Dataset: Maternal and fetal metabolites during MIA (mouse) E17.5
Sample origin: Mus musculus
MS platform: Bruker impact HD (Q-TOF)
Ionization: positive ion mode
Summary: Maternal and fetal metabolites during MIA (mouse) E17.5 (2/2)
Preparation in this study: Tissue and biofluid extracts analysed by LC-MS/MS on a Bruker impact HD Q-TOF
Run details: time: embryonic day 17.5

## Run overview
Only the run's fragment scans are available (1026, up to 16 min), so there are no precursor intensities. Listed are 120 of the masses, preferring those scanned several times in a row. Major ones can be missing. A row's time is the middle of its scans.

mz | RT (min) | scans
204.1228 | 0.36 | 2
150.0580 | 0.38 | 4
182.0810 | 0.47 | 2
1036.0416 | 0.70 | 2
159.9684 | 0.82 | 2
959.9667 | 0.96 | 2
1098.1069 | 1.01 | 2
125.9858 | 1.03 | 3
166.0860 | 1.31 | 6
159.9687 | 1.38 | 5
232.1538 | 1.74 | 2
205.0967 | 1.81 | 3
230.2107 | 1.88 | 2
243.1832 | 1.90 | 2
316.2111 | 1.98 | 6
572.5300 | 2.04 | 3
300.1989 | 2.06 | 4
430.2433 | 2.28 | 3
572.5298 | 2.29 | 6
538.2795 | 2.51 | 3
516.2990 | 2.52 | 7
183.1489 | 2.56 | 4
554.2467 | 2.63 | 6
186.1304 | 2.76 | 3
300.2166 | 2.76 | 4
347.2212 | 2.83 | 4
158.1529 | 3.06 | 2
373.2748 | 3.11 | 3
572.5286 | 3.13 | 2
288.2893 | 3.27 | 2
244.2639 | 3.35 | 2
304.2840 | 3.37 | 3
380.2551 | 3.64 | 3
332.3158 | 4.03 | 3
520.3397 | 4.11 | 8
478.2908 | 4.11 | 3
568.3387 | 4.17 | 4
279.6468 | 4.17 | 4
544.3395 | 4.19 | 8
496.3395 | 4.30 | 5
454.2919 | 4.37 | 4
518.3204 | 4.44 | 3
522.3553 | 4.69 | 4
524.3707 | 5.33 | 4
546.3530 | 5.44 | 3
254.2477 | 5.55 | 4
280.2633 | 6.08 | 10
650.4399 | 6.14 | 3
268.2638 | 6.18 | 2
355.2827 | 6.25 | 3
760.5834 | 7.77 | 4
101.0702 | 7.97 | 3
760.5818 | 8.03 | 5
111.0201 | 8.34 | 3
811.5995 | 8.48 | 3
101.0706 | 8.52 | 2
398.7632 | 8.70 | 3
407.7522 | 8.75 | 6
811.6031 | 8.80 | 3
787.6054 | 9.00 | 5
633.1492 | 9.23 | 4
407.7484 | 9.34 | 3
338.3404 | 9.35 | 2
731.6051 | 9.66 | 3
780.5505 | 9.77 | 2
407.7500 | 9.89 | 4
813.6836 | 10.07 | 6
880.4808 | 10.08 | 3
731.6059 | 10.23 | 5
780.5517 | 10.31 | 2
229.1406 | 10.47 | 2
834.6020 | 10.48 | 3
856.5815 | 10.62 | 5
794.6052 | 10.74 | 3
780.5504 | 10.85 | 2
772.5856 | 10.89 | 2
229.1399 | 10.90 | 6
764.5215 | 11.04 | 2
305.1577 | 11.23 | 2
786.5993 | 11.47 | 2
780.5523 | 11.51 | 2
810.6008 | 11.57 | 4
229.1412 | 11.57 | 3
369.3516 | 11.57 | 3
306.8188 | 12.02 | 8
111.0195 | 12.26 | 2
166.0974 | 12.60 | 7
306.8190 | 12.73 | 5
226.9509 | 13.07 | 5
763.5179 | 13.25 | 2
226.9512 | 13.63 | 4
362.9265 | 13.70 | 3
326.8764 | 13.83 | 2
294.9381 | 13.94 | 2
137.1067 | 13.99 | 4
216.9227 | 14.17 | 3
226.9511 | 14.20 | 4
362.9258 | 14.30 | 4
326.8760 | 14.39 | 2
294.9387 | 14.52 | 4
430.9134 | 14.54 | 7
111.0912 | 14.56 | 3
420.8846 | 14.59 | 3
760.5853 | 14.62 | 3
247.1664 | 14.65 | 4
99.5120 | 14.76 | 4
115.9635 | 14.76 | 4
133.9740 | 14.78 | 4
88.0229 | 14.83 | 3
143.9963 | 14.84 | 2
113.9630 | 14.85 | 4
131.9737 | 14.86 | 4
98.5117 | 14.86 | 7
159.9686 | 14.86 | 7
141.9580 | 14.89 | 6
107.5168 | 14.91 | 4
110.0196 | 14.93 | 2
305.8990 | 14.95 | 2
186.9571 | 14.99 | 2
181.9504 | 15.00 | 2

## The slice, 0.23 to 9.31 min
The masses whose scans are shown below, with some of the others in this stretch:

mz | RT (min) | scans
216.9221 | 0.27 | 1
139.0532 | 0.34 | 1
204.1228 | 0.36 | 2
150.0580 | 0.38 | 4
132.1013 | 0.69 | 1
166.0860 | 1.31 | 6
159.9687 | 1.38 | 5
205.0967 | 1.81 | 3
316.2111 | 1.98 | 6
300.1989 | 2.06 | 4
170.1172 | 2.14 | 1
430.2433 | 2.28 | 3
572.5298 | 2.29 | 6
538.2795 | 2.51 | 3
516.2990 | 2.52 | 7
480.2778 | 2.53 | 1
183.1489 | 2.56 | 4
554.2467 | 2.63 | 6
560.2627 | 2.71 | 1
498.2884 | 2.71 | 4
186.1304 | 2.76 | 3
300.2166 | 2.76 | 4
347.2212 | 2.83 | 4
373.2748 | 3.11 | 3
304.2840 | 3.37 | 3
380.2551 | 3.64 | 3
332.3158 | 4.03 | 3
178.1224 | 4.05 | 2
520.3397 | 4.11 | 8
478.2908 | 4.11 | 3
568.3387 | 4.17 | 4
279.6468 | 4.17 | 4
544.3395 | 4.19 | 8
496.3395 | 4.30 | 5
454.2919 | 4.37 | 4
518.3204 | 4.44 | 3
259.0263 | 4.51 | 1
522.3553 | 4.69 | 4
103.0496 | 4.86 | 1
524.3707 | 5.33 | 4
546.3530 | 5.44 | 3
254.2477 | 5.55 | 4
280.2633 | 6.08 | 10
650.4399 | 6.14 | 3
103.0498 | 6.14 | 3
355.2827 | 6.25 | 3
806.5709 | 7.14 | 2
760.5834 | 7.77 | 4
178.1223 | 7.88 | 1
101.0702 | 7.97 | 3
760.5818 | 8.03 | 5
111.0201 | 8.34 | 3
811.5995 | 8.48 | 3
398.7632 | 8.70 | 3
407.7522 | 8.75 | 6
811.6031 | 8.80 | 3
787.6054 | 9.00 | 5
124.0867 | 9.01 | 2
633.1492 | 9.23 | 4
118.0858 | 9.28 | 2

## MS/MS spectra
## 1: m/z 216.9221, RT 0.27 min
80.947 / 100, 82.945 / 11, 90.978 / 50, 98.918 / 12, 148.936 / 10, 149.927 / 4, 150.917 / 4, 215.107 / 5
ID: Reads as salt cluster ion (C2O2ClF3Na3+). Confidence 0.97.

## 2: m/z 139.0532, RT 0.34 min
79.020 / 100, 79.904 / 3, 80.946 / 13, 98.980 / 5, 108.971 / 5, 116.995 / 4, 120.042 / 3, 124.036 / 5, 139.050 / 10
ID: Ranked ion formulas (unconfirmed): C3H11N2O2S+, score 0.15.

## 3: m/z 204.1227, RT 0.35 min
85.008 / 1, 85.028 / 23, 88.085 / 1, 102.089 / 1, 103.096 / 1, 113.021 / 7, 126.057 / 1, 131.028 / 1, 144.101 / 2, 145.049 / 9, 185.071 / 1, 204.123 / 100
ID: Composition C9H18NO4+; not identified further. Confidence 1.00.
Assigned peaks:
m/z 204.123 precursor
m/z 145.049 C6H9O4+ (C3H9N lost)
m/z 144.101 C7H14NO2+ (C2H4O2 lost)
m/z 85.028 C4H5O2+

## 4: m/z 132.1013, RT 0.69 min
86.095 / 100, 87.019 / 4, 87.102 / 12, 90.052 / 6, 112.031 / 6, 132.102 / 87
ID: Likely formula C6H13NO2 ([M+H]+, ion C6H14NO2+). Confidence 0.96. Likely class: Carboxylic acids and derivatives.
Candidates for C6H13NO2 [M+H]+, with the chance of each:
Leucine, CC(C)CC(N)C(=O)O (0.30)
none of these (0.70)
Assigned peaks:
m/z 132.102 precursor
m/z 86.095 C5H12N+ (CH2O2 lost)

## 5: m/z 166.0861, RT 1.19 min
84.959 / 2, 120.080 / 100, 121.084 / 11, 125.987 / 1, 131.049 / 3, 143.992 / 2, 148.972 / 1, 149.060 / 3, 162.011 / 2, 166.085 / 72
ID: [M+H]+ of C9H11NO2: Phenylalanine, NC(Cc1ccccc1)C(=O)O. Confidence 0.93. Likely class: Carboxylic acids and derivatives.
Candidates for C9H11NO2 [M+H]+, with the chance of each:
Phenylalanine, NC(Cc1ccccc1)C(=O)O (0.93)
none of these (0.07)
Assigned peaks:
m/z 166.085 precursor
m/z 120.080 C8H10N+ phenylalanine immonium

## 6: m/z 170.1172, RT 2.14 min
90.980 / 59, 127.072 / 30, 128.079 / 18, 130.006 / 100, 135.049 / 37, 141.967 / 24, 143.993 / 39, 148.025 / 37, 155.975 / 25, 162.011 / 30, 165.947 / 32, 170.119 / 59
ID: Composition C9H16NO2+; not identified further. This scan alone may not settle the call. Some main peaks are unassigned, so the spectrum may be mixed.

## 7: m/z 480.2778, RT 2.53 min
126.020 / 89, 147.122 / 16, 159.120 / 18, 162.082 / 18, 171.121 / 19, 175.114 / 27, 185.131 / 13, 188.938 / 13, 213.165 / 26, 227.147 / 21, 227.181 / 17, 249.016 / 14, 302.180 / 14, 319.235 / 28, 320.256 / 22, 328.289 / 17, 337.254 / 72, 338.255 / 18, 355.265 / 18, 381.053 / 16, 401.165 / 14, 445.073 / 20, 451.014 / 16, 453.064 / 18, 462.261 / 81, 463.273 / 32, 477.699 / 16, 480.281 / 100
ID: Composition C26H42NO5S+; not identified further. May be an in-source fragment.

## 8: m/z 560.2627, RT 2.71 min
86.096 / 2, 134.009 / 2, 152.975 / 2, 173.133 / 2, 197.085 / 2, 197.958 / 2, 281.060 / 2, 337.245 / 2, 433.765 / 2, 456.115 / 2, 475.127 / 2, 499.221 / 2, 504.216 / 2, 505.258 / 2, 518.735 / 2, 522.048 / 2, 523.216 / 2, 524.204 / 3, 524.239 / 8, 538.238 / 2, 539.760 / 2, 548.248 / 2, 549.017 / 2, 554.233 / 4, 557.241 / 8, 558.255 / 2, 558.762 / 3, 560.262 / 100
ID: Precursor loses 2 H2O to 524.239.

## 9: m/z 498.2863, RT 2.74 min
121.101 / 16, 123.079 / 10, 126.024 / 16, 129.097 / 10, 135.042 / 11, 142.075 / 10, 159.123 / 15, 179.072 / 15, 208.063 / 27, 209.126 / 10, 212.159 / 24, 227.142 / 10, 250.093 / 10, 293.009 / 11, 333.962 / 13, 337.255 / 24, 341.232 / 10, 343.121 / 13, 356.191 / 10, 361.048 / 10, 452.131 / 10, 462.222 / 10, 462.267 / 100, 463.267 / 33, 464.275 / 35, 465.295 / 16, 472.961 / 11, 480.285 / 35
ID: Ion formula probably C26H44NO6S+. Confidence 0.84. Likely class: Steroids and steroid derivatives.
Assigned peaks:
m/z 462.267 C26H40NO4S+ (2 H2O lost)
m/z 356.191 C18H30NO4S+
m/z 343.121 C16H23O6S+
m/z 227.142 C16H19O+
m/z 208.063 C7H14NO4S+
m/z 123.079 C8H11O+
m/z 121.101 C9H13+

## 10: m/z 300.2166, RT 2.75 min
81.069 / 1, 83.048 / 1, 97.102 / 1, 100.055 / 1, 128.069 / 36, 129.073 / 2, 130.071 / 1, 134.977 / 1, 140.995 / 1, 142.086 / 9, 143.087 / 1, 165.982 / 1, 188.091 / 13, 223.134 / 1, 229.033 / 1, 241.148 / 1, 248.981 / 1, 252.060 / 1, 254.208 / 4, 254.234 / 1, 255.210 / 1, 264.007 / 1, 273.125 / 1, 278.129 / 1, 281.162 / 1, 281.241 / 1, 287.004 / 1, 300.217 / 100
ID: Likely formula C16H29NO4 ([M+H]+, ion C16H30NO4+). Confidence 0.95. Likely class: Carboxylic acids and derivatives.
Candidates for C16H29NO4 [M+H]+, with the chance of each:
4-(2-ethylhexoxy)-4-oxo-2-pyrrolidin-1-ylbutanoic acid, CCCCC(CC)COC(=O)CC(C(=O)O)N1CCCC1 (0.22)
CCCCC(CC)COC(=O)CCN1CCCC1C(=O)O (in silico) (0.08)
none of these (0.70)
Assigned peaks:
m/z 300.217 precursor
m/z 188.091 C8H14NO4+
m/z 142.086 C7H12NO2+
m/z 128.069 C6H10NO2+

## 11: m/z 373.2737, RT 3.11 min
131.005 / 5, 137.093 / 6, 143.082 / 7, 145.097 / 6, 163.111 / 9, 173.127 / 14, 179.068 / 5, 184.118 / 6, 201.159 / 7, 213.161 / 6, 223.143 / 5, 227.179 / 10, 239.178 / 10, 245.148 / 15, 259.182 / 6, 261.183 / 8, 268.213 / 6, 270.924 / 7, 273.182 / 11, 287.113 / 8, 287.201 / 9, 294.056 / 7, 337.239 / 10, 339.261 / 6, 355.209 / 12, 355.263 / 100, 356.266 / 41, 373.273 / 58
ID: Likely formula C24H36O3 ([M+H]+, ion C24H37O3+). Confidence 0.71.
Assigned peaks:
m/z 373.273 precursor
m/z 355.263 C24H35O2+ (H2O lost)
m/z 287.201 C19H27O2+ (C5H10O lost)
m/z 239.178 C18H23+
m/z 227.179 C17H23+
m/z 163.111 C11H15O+

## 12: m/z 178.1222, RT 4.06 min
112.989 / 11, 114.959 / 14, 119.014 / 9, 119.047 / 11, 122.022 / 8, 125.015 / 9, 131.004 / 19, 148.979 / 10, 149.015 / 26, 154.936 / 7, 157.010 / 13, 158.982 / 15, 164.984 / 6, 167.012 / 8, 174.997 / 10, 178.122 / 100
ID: Ion formula probably C11H16NO+. This scan alone may not settle the call. Some main peaks are unassigned, so the spectrum may be mixed.

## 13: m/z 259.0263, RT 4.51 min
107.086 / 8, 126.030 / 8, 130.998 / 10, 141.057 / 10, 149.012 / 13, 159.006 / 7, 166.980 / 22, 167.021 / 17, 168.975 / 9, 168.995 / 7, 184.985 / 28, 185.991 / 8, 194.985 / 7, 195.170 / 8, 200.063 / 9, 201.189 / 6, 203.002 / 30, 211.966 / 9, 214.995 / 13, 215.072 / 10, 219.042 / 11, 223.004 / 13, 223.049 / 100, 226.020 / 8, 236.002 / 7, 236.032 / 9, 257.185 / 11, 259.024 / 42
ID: Precursor loses HCl to 223.049, 2 H2O to 223.004.

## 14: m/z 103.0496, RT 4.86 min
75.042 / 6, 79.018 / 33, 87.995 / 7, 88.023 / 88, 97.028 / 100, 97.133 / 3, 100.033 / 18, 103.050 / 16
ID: Ion formula probably C3H7N2O2+. This scan alone may not settle the call. Some main peaks are unassigned, so the spectrum may be mixed.

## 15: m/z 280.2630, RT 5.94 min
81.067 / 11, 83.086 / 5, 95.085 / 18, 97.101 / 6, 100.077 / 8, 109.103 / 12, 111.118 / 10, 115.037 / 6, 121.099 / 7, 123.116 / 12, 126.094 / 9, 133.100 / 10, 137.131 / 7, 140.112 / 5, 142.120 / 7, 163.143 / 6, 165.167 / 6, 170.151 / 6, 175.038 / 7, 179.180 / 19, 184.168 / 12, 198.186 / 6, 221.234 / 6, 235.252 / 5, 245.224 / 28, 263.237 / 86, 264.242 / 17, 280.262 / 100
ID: Composition C18H34NO+; not identified further. Confidence 0.93.
Assigned peaks:
m/z 280.262 precursor
m/z 263.237 C18H31O+ (NH3 lost)
m/z 198.186 C12H24NO+ (C6H10 lost)
m/z 179.180 C13H23+
m/z 137.131 C10H17+
m/z 133.100 C10H13+
m/z 123.116 C9H15+
m/z 111.118 C8H15+
m/z 100.077 C5H10NO+
m/z 97.101 C7H13+
m/z 95.085 C7H11+
m/z 83.086 C6H11+

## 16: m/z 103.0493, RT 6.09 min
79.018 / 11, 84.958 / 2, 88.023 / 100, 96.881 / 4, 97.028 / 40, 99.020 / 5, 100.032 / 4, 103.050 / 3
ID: Ion formula probably C3H7N2O2+. This scan alone may not settle the call. Some main peaks are unassigned, so the spectrum may be mixed.

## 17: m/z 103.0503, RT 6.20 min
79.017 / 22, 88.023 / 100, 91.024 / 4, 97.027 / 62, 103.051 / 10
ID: Ion formula probably C3H7N2O2+. This scan alone may not settle the call. Some main peaks are unassigned, so the spectrum may be mixed.

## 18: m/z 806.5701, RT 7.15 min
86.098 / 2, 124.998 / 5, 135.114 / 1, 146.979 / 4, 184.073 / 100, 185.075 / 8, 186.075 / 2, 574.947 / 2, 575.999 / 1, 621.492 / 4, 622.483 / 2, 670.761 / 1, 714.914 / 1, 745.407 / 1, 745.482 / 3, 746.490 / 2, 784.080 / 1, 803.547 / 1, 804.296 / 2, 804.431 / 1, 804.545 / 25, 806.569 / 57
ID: Likely formula C46H80NO8P ([M+H]+, ion C46H81NO8P+). Confidence 0.88. Likely class: Glycerophospholipids. This scan alone may not settle the call.
Assigned peaks:
m/z 806.569 precursor
m/z 184.073 C5H15NO4P+

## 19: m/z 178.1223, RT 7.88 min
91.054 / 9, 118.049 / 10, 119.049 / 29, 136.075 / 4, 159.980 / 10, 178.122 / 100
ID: Likely formula C11H15NO ([M+H]+, ion C11H16NO+). Confidence 0.93.
Assigned peaks:
m/z 178.122 precursor
m/z 136.075 C8H10NO+ (C3H6 lost)
m/z 119.049 C8H7O+ (C3H9N lost)
m/z 91.054 C7H7+ (C4H9NO lost)

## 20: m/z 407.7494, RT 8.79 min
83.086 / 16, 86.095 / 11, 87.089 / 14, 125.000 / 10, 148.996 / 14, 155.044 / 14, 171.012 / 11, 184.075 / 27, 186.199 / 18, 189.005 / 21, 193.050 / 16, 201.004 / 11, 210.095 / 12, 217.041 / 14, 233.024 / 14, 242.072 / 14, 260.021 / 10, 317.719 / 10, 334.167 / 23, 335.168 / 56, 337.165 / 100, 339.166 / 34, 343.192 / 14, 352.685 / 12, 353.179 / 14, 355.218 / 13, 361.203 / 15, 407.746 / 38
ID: Unknown.

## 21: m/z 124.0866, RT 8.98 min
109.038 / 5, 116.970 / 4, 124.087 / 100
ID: Ion formula probably C6H10N3+. This scan alone may not settle the call.

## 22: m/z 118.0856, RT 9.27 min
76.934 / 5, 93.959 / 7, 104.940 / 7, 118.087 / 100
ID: Ion formula probably C5H12NO2+.

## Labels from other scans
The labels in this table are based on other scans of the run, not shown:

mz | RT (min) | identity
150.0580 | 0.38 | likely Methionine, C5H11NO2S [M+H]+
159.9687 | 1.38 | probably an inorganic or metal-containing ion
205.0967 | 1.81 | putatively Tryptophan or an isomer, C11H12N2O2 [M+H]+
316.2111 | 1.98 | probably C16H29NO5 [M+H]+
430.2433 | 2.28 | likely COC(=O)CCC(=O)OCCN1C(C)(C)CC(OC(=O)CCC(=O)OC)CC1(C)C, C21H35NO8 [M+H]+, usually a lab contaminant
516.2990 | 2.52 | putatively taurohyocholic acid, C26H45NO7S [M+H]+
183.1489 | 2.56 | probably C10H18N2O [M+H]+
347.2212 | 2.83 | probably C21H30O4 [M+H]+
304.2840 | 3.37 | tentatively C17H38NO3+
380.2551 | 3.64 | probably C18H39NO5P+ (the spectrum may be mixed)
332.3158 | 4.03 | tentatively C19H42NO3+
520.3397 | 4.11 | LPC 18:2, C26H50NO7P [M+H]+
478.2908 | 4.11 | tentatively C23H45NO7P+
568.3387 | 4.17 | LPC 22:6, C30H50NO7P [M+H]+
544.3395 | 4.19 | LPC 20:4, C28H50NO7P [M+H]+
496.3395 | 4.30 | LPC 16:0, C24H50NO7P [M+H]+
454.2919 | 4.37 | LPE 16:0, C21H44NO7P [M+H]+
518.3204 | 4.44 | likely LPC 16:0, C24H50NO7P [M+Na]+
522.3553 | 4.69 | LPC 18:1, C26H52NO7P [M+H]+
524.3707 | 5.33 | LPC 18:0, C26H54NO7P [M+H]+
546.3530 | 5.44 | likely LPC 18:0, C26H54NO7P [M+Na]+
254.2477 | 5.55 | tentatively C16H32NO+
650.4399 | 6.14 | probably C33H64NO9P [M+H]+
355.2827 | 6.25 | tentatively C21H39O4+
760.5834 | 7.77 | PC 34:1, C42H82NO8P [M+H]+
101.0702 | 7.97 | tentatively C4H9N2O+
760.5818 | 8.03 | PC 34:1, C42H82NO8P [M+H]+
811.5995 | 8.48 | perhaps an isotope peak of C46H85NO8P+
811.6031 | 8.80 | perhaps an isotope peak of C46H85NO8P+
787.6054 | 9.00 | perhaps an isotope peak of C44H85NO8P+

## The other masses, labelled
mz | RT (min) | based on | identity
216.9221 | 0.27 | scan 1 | probably a salt cluster ion
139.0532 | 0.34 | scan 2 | no label
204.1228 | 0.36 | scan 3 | C9H18NO4+
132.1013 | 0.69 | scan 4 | probably C6H13NO2 [M+H]+
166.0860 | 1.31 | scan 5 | Phenylalanine, C9H11NO2 [M+H]+
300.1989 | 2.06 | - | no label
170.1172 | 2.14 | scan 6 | probably C9H16NO2+ (the spectrum may be mixed)
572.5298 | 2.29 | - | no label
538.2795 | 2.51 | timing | probably [M+Na]+ of the molecule that gives 516.2990 (putatively taurohyocholic acid)
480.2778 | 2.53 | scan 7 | probably C26H42NO5S+
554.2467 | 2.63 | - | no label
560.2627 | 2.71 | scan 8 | no label
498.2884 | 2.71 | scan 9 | tentatively C26H44NO6S+
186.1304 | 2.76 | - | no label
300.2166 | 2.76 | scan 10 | probably C16H29NO4 [M+H]+
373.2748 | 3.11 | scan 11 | probably C24H36O3 [M+H]+
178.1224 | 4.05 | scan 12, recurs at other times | tentatively C11H16NO+ (the spectrum may be mixed) (perhaps background, or a peak's tail)
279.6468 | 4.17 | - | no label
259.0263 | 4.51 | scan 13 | no label
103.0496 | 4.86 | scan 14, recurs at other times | tentatively C3H7N2O2+ (the spectrum may be mixed) (perhaps background, or a peak's tail)
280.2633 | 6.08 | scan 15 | C18H34NO+
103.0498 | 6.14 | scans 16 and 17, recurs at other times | tentatively C3H7N2O2+ (the spectrum may be mixed) (perhaps background, or a peak's tail)
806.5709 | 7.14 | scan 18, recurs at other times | probably C46H80NO8P [M+H]+ (perhaps background, or a peak's tail)
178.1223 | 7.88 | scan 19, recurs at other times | probably C11H15NO [M+H]+ (perhaps background, or a peak's tail)
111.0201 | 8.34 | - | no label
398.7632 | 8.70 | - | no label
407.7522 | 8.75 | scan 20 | no label
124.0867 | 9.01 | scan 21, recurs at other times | tentatively C6H10N3+ (perhaps background, or a peak's tail)
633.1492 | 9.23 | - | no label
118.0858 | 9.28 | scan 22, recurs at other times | tentatively C5H12NO2+ (perhaps background, or a peak's tail)

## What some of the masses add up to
- At 2.52 min, 2 masses probably come from one molecule, putatively taurohyocholic acid (C26H45NO7S): 516.2990 [M+H]+ and 538.2795 [M+Na]+.